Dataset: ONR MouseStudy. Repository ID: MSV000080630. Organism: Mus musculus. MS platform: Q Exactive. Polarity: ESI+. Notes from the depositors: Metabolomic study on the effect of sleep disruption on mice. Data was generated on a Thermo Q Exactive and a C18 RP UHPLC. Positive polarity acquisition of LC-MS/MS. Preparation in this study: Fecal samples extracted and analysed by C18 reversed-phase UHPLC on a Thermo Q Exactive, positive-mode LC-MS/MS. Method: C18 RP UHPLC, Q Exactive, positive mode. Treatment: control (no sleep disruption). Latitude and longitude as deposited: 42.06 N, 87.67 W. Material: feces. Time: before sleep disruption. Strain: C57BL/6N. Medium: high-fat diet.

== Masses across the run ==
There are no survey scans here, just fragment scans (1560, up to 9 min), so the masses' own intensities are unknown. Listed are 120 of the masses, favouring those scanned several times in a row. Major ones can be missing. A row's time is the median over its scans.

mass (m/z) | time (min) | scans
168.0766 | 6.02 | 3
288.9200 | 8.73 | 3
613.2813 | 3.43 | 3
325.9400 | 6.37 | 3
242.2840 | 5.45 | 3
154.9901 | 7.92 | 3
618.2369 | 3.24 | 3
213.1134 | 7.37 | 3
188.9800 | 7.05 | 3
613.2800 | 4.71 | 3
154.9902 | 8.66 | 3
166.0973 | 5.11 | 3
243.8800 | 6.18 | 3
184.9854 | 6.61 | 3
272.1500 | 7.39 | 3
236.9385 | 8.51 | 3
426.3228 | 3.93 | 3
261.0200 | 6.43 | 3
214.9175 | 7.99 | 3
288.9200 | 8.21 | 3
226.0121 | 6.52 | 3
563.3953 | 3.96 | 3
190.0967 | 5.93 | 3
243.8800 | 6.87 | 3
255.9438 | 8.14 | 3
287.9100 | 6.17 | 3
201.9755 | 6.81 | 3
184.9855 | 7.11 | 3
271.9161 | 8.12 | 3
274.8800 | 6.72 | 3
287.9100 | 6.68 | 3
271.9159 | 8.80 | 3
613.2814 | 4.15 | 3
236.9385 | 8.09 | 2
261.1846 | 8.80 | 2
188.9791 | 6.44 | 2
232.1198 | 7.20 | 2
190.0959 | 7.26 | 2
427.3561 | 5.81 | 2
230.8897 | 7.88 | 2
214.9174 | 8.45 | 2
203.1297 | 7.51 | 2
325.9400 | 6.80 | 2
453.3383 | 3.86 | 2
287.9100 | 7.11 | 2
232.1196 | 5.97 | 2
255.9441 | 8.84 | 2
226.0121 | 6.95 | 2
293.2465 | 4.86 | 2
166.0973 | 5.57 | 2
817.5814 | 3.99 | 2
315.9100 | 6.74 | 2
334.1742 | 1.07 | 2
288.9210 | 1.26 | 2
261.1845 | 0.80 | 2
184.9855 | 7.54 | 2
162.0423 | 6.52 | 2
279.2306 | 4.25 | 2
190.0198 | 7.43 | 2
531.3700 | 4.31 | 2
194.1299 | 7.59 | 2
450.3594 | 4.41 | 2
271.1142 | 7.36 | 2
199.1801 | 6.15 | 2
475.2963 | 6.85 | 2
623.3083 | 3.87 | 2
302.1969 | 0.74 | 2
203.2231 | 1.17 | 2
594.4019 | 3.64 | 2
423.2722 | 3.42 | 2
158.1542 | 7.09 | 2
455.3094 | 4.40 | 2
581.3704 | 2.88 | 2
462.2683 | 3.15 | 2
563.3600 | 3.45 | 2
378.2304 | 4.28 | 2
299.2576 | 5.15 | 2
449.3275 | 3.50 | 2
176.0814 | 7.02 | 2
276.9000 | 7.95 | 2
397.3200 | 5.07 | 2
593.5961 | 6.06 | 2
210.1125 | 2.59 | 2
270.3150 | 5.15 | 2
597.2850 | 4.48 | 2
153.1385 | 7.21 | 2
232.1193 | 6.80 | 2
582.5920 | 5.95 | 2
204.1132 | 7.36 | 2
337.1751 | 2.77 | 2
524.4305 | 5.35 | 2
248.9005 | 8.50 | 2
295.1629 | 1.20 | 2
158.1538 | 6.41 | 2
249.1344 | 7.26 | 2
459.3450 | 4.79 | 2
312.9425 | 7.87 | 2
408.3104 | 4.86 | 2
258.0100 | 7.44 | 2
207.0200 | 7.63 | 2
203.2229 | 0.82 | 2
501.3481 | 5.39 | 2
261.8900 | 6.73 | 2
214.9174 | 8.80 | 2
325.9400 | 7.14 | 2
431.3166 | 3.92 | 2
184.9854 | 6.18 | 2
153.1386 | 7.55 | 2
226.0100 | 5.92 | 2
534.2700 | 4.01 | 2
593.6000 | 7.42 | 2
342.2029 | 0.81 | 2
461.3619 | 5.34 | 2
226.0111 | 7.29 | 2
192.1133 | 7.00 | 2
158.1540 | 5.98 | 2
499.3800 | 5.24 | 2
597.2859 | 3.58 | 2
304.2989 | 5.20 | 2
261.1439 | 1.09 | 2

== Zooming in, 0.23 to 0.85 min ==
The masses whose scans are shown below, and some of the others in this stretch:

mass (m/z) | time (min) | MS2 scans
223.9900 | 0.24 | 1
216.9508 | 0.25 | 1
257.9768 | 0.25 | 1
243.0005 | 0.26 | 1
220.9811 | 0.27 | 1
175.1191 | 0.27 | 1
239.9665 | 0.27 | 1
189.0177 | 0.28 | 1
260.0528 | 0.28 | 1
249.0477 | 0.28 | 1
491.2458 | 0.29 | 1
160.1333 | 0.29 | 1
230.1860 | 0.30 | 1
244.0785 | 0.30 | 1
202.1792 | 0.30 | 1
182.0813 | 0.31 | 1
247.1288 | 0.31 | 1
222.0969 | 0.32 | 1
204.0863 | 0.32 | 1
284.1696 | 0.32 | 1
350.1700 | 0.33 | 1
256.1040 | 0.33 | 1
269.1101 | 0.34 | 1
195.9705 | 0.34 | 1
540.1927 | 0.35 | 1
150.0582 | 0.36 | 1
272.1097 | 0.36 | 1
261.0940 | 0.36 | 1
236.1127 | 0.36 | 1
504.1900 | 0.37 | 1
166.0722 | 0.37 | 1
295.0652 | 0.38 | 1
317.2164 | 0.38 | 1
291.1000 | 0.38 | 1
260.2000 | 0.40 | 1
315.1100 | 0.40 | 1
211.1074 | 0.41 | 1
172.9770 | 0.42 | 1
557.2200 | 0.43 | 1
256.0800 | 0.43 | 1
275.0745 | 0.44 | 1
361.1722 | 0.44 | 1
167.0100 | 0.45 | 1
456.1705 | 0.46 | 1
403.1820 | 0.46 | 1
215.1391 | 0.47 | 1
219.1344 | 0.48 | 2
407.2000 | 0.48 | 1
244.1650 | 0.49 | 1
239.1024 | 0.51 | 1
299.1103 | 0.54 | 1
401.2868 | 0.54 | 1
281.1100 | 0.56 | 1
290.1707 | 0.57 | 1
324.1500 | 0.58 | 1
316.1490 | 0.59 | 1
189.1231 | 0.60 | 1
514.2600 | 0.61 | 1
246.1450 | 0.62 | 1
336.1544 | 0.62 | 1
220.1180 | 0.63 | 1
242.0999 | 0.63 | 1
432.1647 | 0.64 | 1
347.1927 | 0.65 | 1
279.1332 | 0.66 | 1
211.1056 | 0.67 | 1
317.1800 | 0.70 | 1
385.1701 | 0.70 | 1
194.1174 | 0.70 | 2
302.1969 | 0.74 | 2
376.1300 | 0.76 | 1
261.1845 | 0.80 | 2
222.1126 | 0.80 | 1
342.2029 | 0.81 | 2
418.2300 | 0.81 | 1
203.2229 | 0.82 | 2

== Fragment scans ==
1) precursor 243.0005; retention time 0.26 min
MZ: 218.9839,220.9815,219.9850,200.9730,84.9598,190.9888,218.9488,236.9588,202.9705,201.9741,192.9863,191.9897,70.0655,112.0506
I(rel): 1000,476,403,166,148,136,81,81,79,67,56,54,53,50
Reads as inorganic or metal-containing ion.

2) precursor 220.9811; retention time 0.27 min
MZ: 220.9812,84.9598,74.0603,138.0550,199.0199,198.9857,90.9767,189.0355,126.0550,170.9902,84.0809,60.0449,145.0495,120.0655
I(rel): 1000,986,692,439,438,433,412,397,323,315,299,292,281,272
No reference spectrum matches. No formula scored well.

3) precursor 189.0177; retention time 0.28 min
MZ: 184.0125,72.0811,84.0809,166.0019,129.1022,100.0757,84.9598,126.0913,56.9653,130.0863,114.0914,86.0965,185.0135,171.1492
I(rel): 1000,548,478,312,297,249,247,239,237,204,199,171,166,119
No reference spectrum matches. No formula scored well.

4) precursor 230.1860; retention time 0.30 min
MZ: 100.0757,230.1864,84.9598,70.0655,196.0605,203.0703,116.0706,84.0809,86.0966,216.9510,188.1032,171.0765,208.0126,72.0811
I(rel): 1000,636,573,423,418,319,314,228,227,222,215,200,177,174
Tentative composition C11H24N3O2+.

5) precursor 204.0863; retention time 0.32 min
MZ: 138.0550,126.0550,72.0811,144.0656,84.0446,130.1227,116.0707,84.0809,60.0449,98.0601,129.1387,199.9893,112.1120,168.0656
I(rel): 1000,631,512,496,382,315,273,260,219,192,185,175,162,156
Composition C8H14NO5+; not identified further. Class: Organooxygen compounds. Possibly formed in the source.
Peak formulas, by exact mass:
  168.0656: C8H10NO3+ (2 H2O lost)
  144.0656: C6H10NO3+ (C2H4O2 lost)
  138.0550: C7H8NO2+
  126.0550: C6H8NO2+ (C2H6O3 lost)
  116.0707: C5H10NO2+ (C3H4O3 lost)
  98.0601: C5H8NO+
  84.0809: C5H10N+
  84.0446: C4H6NO+
  72.0811: C4H10N+
  60.0449: C2H6NO+

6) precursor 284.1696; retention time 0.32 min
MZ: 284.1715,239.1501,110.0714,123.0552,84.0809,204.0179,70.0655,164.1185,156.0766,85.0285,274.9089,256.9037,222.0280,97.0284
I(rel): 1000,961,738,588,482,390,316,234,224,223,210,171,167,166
Tentative composition C12H22N5O3+.
Ranked candidates for C12H21N5O3 [M+H]+:
  Histidinyl-Lysine, NCCCCC(NC(=O)C(N)Cc1c[nH]cn1)C(=O)O: 0.14
  lysylhistidine, NCCCCC(N)C(=O)NC(Cc1cnc[nH]1)C(=O)O: 0.04
  something else: 0.82
Peak formulas, by exact mass:
  284.1715: C12H22N5O3+ (precursor)
  239.1501: C11H19N4O2+ (CH3NO lost)
  164.1185: C9H14N3+
  156.0766: C6H10N3O2+
  123.0552: C6H7N2O+
  110.0714: C5H8N3+
  97.0284: C5H5O2+
  85.0285: C4H5O2+
  84.0809: C5H10N+
  70.0655: C4H8N+

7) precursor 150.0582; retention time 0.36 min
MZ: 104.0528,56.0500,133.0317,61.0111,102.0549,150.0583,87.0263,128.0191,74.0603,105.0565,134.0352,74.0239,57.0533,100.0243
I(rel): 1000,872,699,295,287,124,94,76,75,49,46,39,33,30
Level 2: Methionine | C5H11NO2S | [M+H]+ | CSCCC(N)C(=O)O.
Peak formulas, by exact mass:
  150.0583: C5H12NO2S+ (precursor)
  133.0317: C5H9O2S+ (NH3 lost)
  104.0528: C4H10NS+ (CH2O2 lost)
  102.0549: C4H8NO2+ (CH4S lost)
  87.0263: C4H7S+ (CH5NO2 lost)
  74.0603: C3H8NO+ (C2H4OS lost)
  74.0239: C2H4NO2+ (C3H8S lost)
  61.0111: C2H5S+ (C3H7NO2 lost)
  56.0500: C3H6N+ (C2H6O2S lost)

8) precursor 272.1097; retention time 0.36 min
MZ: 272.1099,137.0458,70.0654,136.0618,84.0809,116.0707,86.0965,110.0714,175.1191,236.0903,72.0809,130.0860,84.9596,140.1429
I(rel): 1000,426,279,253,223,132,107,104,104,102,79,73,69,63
Likely formula C10H19NO6 ([M+Na]+, ion C10H19NNaO6+). Another ion of the same compound would help confirm this.
Peak formulas, by exact mass:
  272.1099: C10H19NNaO6+ (precursor)
  130.0860: C6H12NO2+
  116.0707: C5H10NO2+
  86.0965: C5H12N+
  84.0809: C5H10N+
  72.0809: C4H10N+
  70.0654: C4H8N+

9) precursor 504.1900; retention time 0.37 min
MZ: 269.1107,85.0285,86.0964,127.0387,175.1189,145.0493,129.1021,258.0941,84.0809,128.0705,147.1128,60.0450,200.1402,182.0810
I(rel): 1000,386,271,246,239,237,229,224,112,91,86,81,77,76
Composition C18H34NO15+; not identified further. A better scan would help confirm this.
Peak formulas, by exact mass:
  182.0810: C9H12NO3+
  145.0493: C6H9O4+
  127.0387: C6H7O3+
  85.0285: C4H5O2+

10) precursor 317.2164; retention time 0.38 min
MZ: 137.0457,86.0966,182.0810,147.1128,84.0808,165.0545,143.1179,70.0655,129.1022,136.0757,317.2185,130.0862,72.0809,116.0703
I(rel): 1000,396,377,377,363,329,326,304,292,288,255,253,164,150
Likely formula C14H28N4O4 ([M+H]+, ion C14H29N4O4+).
Ranked candidates for C14H28N4O4 [M+H]+:
  glycylisoleucyllysine, CCC(C)C(NC(=O)CN)C(=O)NC(CCCCN)C(=O)O: 0.06
  leucylglycyllysine, CC(C)CC(N)C(=O)NCC(=O)NC(CCCCN)C(=O)O: 0.03
  isoleucylglycyllysine, CCC(C)C(N)C(=O)NCC(=O)NC(CCCCN)C(=O)O: 0.03
  something else: 0.88
Peak formulas, by exact mass:
  317.2185: C14H29N4O4+ (precursor)
  165.0545: C9H9O3+
  147.1128: C6H15N2O2+
  143.1179: C7H15N2O+
  137.0457: C5H5N4O+
  136.0757: C8H10NO+
  130.0862: C6H12NO2+
  129.1022: C6H13N2O+
  116.0703: C5H10NO2+
  86.0966: C5H12N+
  84.0808: C5H10N+
  72.0809: C4H10N+
  70.0655: C4H8N+

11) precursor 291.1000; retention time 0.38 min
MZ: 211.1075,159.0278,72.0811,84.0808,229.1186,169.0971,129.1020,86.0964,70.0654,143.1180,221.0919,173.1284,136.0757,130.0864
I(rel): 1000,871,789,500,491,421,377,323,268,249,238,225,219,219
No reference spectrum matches. Tentative formulas, best first: C11H19N2O5S+, score 0.20. By mass alone: 86.0964 C5H12N+, 84.0808 C5H10N+, 72.0811 C4H10N+, 70.0654 C4H8N+.

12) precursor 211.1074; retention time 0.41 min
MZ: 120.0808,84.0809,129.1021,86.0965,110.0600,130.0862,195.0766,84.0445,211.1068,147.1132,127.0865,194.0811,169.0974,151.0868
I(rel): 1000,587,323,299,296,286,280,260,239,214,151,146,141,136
Tentative composition C10H15N2O3+.
Peak formulas, by exact mass:
  211.1068: C10H15N2O3+ (precursor)
  195.0766: C9H11N2O3+ (CH4 lost)
  194.0811: C10H12NO3+ (NH3 lost)
  169.0974: C8H13N2O2+ (C2H2O lost)
  151.0868: C8H11N2O+ (C2H4O2 lost)
  130.0862: C6H12NO2+ (C4H3NO lost)
  129.1021: C6H13N2O+ (C4H2O2 lost)
  127.0865: C6H11N2O+ (C4H4O2 lost)
  120.0808: C8H10N+ (C2H5NO3 lost)
  110.0600: C6H8NO+
  86.0965: C5H12N+
  84.0809: C5H10N+
  84.0445: C4H6NO+

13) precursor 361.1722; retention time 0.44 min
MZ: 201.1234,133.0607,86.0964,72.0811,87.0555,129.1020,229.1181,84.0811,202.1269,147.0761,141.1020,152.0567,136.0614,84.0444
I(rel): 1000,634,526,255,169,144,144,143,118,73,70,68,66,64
Likely formula C14H24N4O7 ([M+H]+, ion C14H25N4O7+).
Peak formulas, by exact mass:
  229.1181: C10H17N2O4+
  201.1234: C9H17N2O3+
  147.0761: C5H11N2O3+
  141.1020: C7H13N2O+
  136.0614: C4H10NO4+
  133.0607: C4H9N2O3+
  129.1020: C6H13N2O+
  87.0555: C3H7N2O+
  86.0964: C5H12N+
  84.0811: C5H10N+
  84.0444: C4H6NO+
  72.0811: C4H10N+

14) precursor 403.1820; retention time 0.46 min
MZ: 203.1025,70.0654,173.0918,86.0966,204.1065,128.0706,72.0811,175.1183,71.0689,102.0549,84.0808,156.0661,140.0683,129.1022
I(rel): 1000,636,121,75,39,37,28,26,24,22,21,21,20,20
Likely formula C16H26N4O8 ([M+H]+, ion C16H27N4O8+). Class: Polypeptides.
Peak formulas, by exact mass:
  203.1025: C8H15N2O4+
  173.0918: C7H13N2O3+
  86.0966: C5H12N+
  70.0654: C4H8N+

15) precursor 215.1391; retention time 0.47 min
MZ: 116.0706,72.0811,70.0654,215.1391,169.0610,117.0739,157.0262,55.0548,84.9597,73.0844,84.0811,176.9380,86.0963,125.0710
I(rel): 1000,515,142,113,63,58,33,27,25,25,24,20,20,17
[M+H]+, C10H18N2O3, CC(C)C(N)C(=O)N1CCCC1C(=O)O, Valylproline [level 2].
Peak formulas, by exact mass:
  215.1391: C10H19N2O3+ (precursor)
  125.0710: C6H9N2O+ (C4H10O2 lost)
  116.0706: C5H10NO2+ from *N1CCCC1C(=O)O
  86.0963: C5H12N+
  84.0811: C5H10N+
  72.0811: C4H10N+ valine immonium
  70.0654: C4H8N+ pyrrolinium (proline/pyrrolidine immonium)
  55.0548: C4H7+

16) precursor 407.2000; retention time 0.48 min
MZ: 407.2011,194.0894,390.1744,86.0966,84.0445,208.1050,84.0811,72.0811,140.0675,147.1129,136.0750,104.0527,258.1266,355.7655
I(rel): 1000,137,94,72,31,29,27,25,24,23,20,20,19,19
Likely formula C16H28N6O5 ([M+Na]+, ion C16H28N6NaO5+).
Peak formulas, by exact mass:
  407.2011: C16H28N6NaO5+ (precursor)
  390.1744: C16H25N5NaO5+ (NH3 lost)
  147.1129: C6H15N2O2+
  136.0750: C8H10NO+
  86.0966: C5H12N+
  84.0811: C5H10N+
  84.0445: C4H6NO+
  72.0811: C4H10N+

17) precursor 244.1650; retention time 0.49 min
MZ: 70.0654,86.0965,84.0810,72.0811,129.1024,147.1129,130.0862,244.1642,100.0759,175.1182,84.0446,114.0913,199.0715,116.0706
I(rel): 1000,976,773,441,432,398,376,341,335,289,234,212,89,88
Likely formula C11H21N3O3 ([M+H]+, ion C11H22N3O3+).
Ranked candidates for C11H21N3O3 [M+H]+:
  prolyllysine, NCCCCC(NC(=O)C1CCCN1)C(=O)O: 0.27
  Lysylproline, NCCCCC(N)C(=O)N1CCCC1C(=O)O: 0.03
  something else: 0.70
Peak formulas, by exact mass:
  244.1642: C11H22N3O3+ (precursor)
  147.1129: C6H15N2O2+ (C5H7NO lost)
  130.0862: C6H12NO2+
  129.1024: C6H13N2O+
  116.0706: C5H10NO2+
  114.0913: C6H12NO+
  100.0759: C5H10NO+
  86.0965: C5H12N+
  84.0810: C5H10N+
  84.0446: C4H6NO+
  72.0811: C4H10N+
  70.0654: C4H8N+

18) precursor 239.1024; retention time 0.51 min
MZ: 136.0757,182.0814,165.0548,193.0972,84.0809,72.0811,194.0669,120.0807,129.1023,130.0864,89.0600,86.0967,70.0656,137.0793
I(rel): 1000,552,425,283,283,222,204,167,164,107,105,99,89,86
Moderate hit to Gly-Tyr, NCC(O)=NC(Cc1ccc(O)cc1)C(=O)O; C11H14N2O4 as [M+H]+. The formula is firmer than the structure.
Peak formulas, by exact mass:
  193.0972: C10H13N2O2+ (CH2O2 lost)
  182.0814: C9H12NO3+ (C2H3NO lost)
  165.0548: C9H9O3+ (C2H6N2O lost)
  136.0757: C8H10NO+
  130.0864: C6H12NO2+
  120.0807: C8H10N+
  86.0967: C5H12N+
  84.0809: C5H10N+
  72.0811: C4H10N+
  70.0656: C4H8N+

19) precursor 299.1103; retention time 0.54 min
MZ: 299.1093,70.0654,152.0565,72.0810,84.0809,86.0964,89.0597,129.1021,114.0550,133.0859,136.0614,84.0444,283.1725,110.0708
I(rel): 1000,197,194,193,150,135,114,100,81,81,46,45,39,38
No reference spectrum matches. No formula scored well. By mass alone: 114.0550 C5H8NO2+, 110.0708 C5H8N3+, 89.0597 C4H9O2+, 86.0964 C5H12N+, 84.0809 C5H10N+, 84.0444 C4H6NO+, 72.0810 C4H10N+, 70.0654 C4H8N+.

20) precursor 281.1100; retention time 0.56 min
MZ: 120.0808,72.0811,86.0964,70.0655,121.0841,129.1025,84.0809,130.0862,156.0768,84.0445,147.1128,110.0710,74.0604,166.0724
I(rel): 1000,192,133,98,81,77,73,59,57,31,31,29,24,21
Tentative composition C11H18N2NaO5+. Another ion of the same compound would help confirm this.
Peak formulas, by exact mass:
  130.0862: C6H12NO2+
  129.1025: C6H13N2O+
  120.0808: C8H10N+
  86.0964: C5H12N+
  84.0809: C5H10N+
  72.0811: C4H10N+
  70.0655: C4H8N+

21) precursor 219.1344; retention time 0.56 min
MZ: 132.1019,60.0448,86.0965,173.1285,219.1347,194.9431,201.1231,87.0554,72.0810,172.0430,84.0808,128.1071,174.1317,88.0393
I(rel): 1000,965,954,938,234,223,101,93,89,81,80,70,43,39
[M+H]+, C9H18N2O4, CC(C)CC(NC(=O)C(N)CO)C(=O)O, Serylleucine [level 2] The spectrum does not separate it from Ser-Ile (CCC(C)C(NC(=O)C(N)CO)C(=O)O).
Peak formulas, by exact mass:
  219.1347: C9H19N2O4+ (precursor)
  201.1231: C9H17N2O3+ (H2O lost)
  173.1285: C8H17N2O2+ (CH2O2 lost)
  132.1019: C6H14NO2+ (C3H5NO2 lost)
  128.1071: C7H14NO+ (C2H5NO3 lost)
  87.0554: C3H7N2O+
  86.0965: C5H12N+
  84.0808: C5H10N+
  72.0810: C4H10N+
  60.0448: C2H6NO+

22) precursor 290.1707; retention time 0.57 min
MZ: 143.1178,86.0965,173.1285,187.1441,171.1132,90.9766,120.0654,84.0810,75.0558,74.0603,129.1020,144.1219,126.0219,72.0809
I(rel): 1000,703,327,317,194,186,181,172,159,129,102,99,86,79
Likely formula C12H23N3O5 ([M+H]+, ion C12H24N3O5+).
Ranked candidates for C12H23N3O5 [M+H]+:
  Gly-Ile-Thr, CCC(C)C(NC(=O)CN)C(=O)NC(C(=O)O)C(C)O: 0.23
  Gly-Leu-Thr, CC(C)CC(NC(=O)CN)C(=O)NC(C(=O)O)C(C)O: 0.05
  something else: 0.72
Peak formulas, by exact mass:
  187.1441: C9H19N2O2+
  173.1285: C8H17N2O2+
  171.1132: C8H15N2O2+
  143.1178: C7H15N2O+
  129.1020: C6H13N2O+
  120.0654: C4H10NO3+
  86.0965: C5H12N+
  84.0810: C5H10N+
  75.0558: C2H7N2O+
  74.0603: C3H8NO+
  72.0809: C4H10N+

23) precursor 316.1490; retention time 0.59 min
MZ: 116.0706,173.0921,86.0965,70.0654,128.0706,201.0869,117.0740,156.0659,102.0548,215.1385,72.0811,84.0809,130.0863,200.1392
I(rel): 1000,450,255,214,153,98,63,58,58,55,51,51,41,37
Likely formula C13H21N3O6 ([M+H]+, ion C13H22N3O6+).
Peak formulas, by exact mass:
  215.1385: C10H19N2O3+
  201.0869: C8H13N2O4+
  173.0921: C7H13N2O3+
  156.0659: C7H10NO3+
  130.0863: C6H12NO2+
  128.0706: C6H10NO2+
  116.0706: C5H10NO2+
  102.0548: C4H8NO2+
  86.0965: C5H12N+
  84.0809: C5H10N+
  72.0811: C4H10N+
  70.0654: C4H8N+

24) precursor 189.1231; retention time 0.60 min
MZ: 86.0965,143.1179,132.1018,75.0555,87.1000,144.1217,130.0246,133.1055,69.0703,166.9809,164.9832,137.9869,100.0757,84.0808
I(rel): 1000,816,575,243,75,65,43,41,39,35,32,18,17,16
Likely formula C8H16N2O3 ([M+H]+, ion C8H17N2O3+).
Ranked candidates for C8H16N2O3 [M+H]+:
  Gly-Ile, CCC(C)C(NC(=O)CN)C(=O)O: 0.14
  Gly-Leu, CC(C)CC(NC(=O)CN)C(=O)O: 0.07
  something else: 0.79
Peak formulas, by exact mass:
  143.1179: C7H15N2O+ (CH2O2 lost)
  132.1018: C6H14NO2+ (C2H3NO lost)
  86.0965: C5H12N+
  75.0555: C2H7N2O+

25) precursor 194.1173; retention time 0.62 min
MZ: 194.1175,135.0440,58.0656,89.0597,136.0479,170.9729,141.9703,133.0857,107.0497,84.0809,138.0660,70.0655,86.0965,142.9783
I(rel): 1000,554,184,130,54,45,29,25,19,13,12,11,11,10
Composition C11H16NO2+; not identified further.
Ranked candidates for C11H16NO2 [M]+:
  (4-carboxyphenyl)methyl-trimethylazanium, C[N+](C)(C)Cc1ccc(C(=O)O)cc1: 0.15
  C[N+](C)(C)CC(=O)c1ccc(O)cc1 (in silico): 0.07
  something else: 0.78
Peak formulas, by exact mass:
  194.1175: C11H16NO2+ (precursor)
  135.0440: C8H7O2+ (C3H9N lost)
  58.0656: C3H8N+

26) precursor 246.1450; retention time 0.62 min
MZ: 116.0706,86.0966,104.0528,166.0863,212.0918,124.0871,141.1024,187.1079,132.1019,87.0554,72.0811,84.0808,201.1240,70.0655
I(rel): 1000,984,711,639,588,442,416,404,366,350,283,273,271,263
Likely formula C10H19N3O4 ([M+H]+, ion C10H20N3O4+).
Ranked candidates for C10H19N3O4 [M+H]+:
  Asparaginyl-Isoleucine, CCC(C)C(NC(=O)C(N)CC(N)=O)C(=O)O: 0.07
  Asn-Leu, CC(C)CC(NC(=O)C(N)CC(N)=O)C(=O)O: 0.05
  something else: 0.88
Peak formulas, by exact mass:
  201.1240: C9H17N2O3+ (CH3NO lost)
  187.1079: C8H15N2O3+ (C2H5NO lost)
  166.0863: C9H12NO2+
  141.1024: C7H13N2O+
  132.1019: C6H14NO2+
  124.0871: C6H10N3+
  116.0706: C5H10NO2+
  87.0554: C3H7N2O+
  86.0966: C5H12N+
  84.0808: C5H10N+
  72.0811: C4H10N+
  70.0655: C4H8N+

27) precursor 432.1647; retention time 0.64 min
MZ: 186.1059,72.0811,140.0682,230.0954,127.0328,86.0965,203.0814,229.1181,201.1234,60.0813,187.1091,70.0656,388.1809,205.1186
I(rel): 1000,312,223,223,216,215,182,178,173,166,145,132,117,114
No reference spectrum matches. No formula scored well. By mass alone: 86.0965 C5H12N+, 72.0811 C4H10N+, 70.0656 C4H8N+, 60.0813 C3H10N+.

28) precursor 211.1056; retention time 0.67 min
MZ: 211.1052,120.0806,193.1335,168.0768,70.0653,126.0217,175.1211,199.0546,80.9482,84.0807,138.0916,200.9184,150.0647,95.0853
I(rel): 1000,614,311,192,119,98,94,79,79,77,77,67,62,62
Comes out with scan 24, and together they fit one molecule, C8H16N2O3, as [M+H]+ there and [M+Na]+ here. So this ion is probably C8H16N2NaO3+.
Peak formulas, by exact mass:
  211.1052: C8H16N2NaO3+ (precursor)
  138.0916: C8H12NO+
  120.0806: C8H10N+
  95.0853: C7H11+
  84.0807: C5H10N+
  70.0653: C4H8N+

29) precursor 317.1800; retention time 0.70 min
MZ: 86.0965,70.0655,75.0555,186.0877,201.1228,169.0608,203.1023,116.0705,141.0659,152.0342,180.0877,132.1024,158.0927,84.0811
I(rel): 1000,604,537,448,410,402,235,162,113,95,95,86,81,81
Likely formula C13H24N4O5 ([M+H]+, ion C13H25N4O5+).
Peak formulas, by exact mass:
  203.1023: C8H15N2O4+
  201.1228: C9H17N2O3+
  186.0877: C7H12N3O3+
  180.0877: C6H14NO5+
  169.0608: C7H9N2O3+
  158.0927: C6H12N3O2+
  152.0342: C7H6NO3+
  141.0659: C6H9N2O2+
  132.1024: C6H14NO2+
  116.0705: C5H10NO2+
  86.0965: C5H12N+
  84.0811: C5H10N+
  75.0555: C2H7N2O+
  70.0655: C4H8N+

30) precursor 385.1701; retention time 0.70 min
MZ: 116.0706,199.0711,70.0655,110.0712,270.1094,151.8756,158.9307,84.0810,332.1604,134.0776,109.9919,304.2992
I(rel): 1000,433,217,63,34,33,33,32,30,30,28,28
Likely formula C16H24N4O7 ([M+H]+, ion C16H25N4O7+).
Peak formulas, by exact mass:
  199.0711: C8H11N2O4+
  116.0706: C5H10NO2+
  110.0712: C5H8N3+
  70.0655: C4H8N+

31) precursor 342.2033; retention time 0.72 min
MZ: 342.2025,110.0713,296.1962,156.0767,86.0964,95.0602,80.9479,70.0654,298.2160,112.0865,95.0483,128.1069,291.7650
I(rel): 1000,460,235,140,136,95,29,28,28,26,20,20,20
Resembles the [M+H]+ spectrum of a known compound (CCCCCCCCC(=O)NC(Cc1c[nH]cn1)C(=O)O, m/z 296.1969); the precursor differs by +CH2O2. Ion C16H28N3O5+, neutral C16H27N3O5. The link is tentative.
Peak formulas, by exact mass:
  342.2025: C16H28N3O5+ (precursor)
  296.1962: C15H26N3O3+ (CH2O2 lost)
  156.0767: C6H10N3O2+
  112.0865: C5H10N3+
  110.0713: C5H8N3+
  95.0602: C5H7N2+
  86.0964: C5H12N+
  70.0654: C4H8N+

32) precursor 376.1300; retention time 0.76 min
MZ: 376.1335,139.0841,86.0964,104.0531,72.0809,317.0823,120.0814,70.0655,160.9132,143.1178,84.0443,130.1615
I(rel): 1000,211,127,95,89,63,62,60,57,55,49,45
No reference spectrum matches. No formula scored well. By mass alone: 120.0814 C8H10N+, 86.0964 C5H12N+, 84.0443 C4H6NO+, 72.0809 C4H10N+, 70.0655 C4H8N+.

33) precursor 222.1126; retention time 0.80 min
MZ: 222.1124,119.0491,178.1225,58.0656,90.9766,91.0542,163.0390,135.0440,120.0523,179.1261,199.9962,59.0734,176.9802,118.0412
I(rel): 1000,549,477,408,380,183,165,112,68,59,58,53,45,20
Composition C12H16NO3+; not identified further.
Ranked candidates for C12H16NO3 [M]+:
  C[N+](C)(C)CC(=O)c1ccc(C(=O)O)cc1 (in silico): 0.09
  C[N+](C)(C)C(C(=O)O)C(=O)c1ccccc1 (in silico): 0.07
  something else: 0.84
Peak formulas, by exact mass:
  222.1124: C12H16NO3+ (precursor)
  178.1225: C11H16NO+ (CO2 lost)
  163.0390: C9H7O3+ (C3H9N lost)
  135.0440: C8H7O2+ (C4H9NO lost)
  119.0491: C8H7O+
  91.0542: C7H7+
  58.0656: C3H8N+

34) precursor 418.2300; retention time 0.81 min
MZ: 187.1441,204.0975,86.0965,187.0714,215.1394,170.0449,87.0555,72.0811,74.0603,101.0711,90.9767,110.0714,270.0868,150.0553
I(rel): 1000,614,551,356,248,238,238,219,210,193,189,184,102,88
Likely formula C17H31N5O7 ([M+H]+, ion C17H32N5O7+).
Ranked candidates for C17H31N5O7 [M+H]+:
  CC(C)CC(NC(=O)C(N)C(C)O)C(=O)NC(CC(N)=O)C(=O)NC(C)C(=O)O (in silico): 0.10
  CCC(C)C(NC(=O)C(N)C(C)O)C(=O)NC(CC(N)=O)C(=O)NC(C)C(=O)O (in silico): 0.04
  something else: 0.86
Peak formulas, by exact mass:
  215.1394: C10H19N2O3+
  204.0975: C7H14N3O4+
  187.1441: C9H19N2O2+
  187.0714: C7H11N2O4+
  170.0449: C7H8NO4+
  150.0553: C8H8NO2+
  110.0714: C5H8N3+
  101.0711: C4H9N2O+
  87.0555: C3H7N2O+
  86.0965: C5H12N+
  74.0603: C3H8NO+
  72.0811: C4H10N+

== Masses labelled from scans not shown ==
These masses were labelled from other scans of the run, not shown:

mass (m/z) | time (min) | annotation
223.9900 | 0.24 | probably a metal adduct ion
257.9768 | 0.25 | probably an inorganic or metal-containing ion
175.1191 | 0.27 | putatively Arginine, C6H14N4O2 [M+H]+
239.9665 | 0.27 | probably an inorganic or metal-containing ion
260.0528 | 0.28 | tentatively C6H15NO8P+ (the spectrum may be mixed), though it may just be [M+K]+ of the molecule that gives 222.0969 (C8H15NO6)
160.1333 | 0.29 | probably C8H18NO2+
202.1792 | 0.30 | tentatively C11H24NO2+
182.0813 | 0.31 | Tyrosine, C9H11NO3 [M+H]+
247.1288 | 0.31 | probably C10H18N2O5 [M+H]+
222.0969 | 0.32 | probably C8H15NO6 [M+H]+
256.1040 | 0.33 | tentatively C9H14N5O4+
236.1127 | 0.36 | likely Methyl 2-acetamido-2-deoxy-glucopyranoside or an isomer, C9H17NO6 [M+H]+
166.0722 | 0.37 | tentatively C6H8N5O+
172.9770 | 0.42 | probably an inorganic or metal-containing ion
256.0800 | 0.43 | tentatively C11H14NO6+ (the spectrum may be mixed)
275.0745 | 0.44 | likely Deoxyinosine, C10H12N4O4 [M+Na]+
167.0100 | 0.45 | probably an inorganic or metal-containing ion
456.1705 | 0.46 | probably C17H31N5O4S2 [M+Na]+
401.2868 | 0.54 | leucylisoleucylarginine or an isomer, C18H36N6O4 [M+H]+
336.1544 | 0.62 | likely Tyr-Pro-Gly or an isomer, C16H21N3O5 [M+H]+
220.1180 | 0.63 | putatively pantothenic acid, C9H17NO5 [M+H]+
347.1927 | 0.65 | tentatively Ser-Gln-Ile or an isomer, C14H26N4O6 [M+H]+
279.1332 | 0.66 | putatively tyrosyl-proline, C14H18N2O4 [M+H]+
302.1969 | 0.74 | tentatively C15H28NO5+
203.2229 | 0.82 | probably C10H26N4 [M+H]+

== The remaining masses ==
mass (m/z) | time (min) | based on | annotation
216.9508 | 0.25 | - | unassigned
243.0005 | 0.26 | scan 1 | probably an inorganic or metal-containing ion
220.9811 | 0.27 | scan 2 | unassigned
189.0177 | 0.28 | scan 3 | unassigned
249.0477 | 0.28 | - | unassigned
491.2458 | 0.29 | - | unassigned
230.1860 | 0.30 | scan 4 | tentatively C11H24N3O2+
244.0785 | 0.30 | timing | probably [M+Na]+ of the molecule that gives 222.0969 (C8H15NO6)
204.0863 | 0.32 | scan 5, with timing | probably [M+H-H2O]+ of the molecule that gives 222.0969 (C8H15NO6)
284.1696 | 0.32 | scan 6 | tentatively C12H22N5O3+
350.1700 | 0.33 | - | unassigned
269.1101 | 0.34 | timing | probably [M+Na]+ of the molecule that gives 247.1288 (C10H18N2O5)
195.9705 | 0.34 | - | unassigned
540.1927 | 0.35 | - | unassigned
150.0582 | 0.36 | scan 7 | putatively Methionine, C5H11NO2S [M+H]+
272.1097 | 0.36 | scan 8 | probably C10H19NO6 [M+Na]+
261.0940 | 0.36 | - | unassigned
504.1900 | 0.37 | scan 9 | probably C18H34NO15+
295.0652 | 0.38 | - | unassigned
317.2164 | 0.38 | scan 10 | probably C14H28N4O4 [M+H]+
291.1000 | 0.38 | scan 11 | unassigned
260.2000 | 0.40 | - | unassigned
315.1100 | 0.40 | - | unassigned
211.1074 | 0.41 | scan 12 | tentatively C10H15N2O3+
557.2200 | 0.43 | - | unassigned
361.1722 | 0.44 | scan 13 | probably C14H24N4O7 [M+H]+
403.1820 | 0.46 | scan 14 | probably C16H26N4O8 [M+H]+
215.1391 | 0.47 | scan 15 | putatively Valylproline, C10H18N2O3 [M+H]+
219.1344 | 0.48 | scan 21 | putatively Serylleucine or an isomer, C9H18N2O4 [M+H]+
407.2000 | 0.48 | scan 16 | probably C16H28N6O5 [M+Na]+
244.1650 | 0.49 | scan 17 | probably C11H21N3O3 [M+H]+
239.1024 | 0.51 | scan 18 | tentatively Gly-Tyr or an isomer, C11H14N2O4 [M+H]+
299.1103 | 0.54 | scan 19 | unassigned
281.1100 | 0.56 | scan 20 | tentatively C11H18N2NaO5+
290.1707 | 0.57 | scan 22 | probably C12H23N3O5 [M+H]+
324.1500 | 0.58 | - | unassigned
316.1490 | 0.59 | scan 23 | probably C13H21N3O6 [M+H]+
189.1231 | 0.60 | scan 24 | probably C8H16N2O3 [M+H]+
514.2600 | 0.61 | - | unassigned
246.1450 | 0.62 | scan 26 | probably C10H19N3O4 [M+H]+
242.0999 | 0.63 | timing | probably [M+Na]+ of the molecule that gives 220.1180 (putatively pantothenic acid)
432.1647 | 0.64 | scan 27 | unassigned
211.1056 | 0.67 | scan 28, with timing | probably [M+Na]+ of the molecule that gives 189.1231 (C8H16N2O3)
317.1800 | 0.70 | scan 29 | probably C13H24N4O5 [M+H]+
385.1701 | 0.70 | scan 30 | probably C16H24N4O7 [M+H]+
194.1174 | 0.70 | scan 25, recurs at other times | C11H16NO2+ (perhaps background, or a peak's tail)
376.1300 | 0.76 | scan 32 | unassigned
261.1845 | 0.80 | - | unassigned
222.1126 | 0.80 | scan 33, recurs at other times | C12H16NO3+ (perhaps background, or a peak's tail)
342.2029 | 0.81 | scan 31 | probably C16H27N3O5 [M+H]+
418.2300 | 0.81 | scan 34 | probably C17H31N5O7 [M+H]+

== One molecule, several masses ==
- At 0.31 min, 2 masses probably come from one molecule, C10H18N2O5: 247.1288 [M+H]+ and 269.1101 [M+Na]+.
- At 0.32 min, 3 masses probably come from one molecule, C8H15NO6: 222.0969 [M+H]+, 244.0785 [M+Na]+ and 204.0863 [M+H-H2O]+.
- At 0.60 min, 2 masses probably come from one molecule, C8H16N2O3: 189.1231 [M+H]+ and 211.1056 [M+Na]+.
- At 0.63 min, 2 masses probably come from one molecule, putatively pantothenic acid (C9H17NO5): 220.1180 [M+H]+ and 242.0999 [M+Na]+.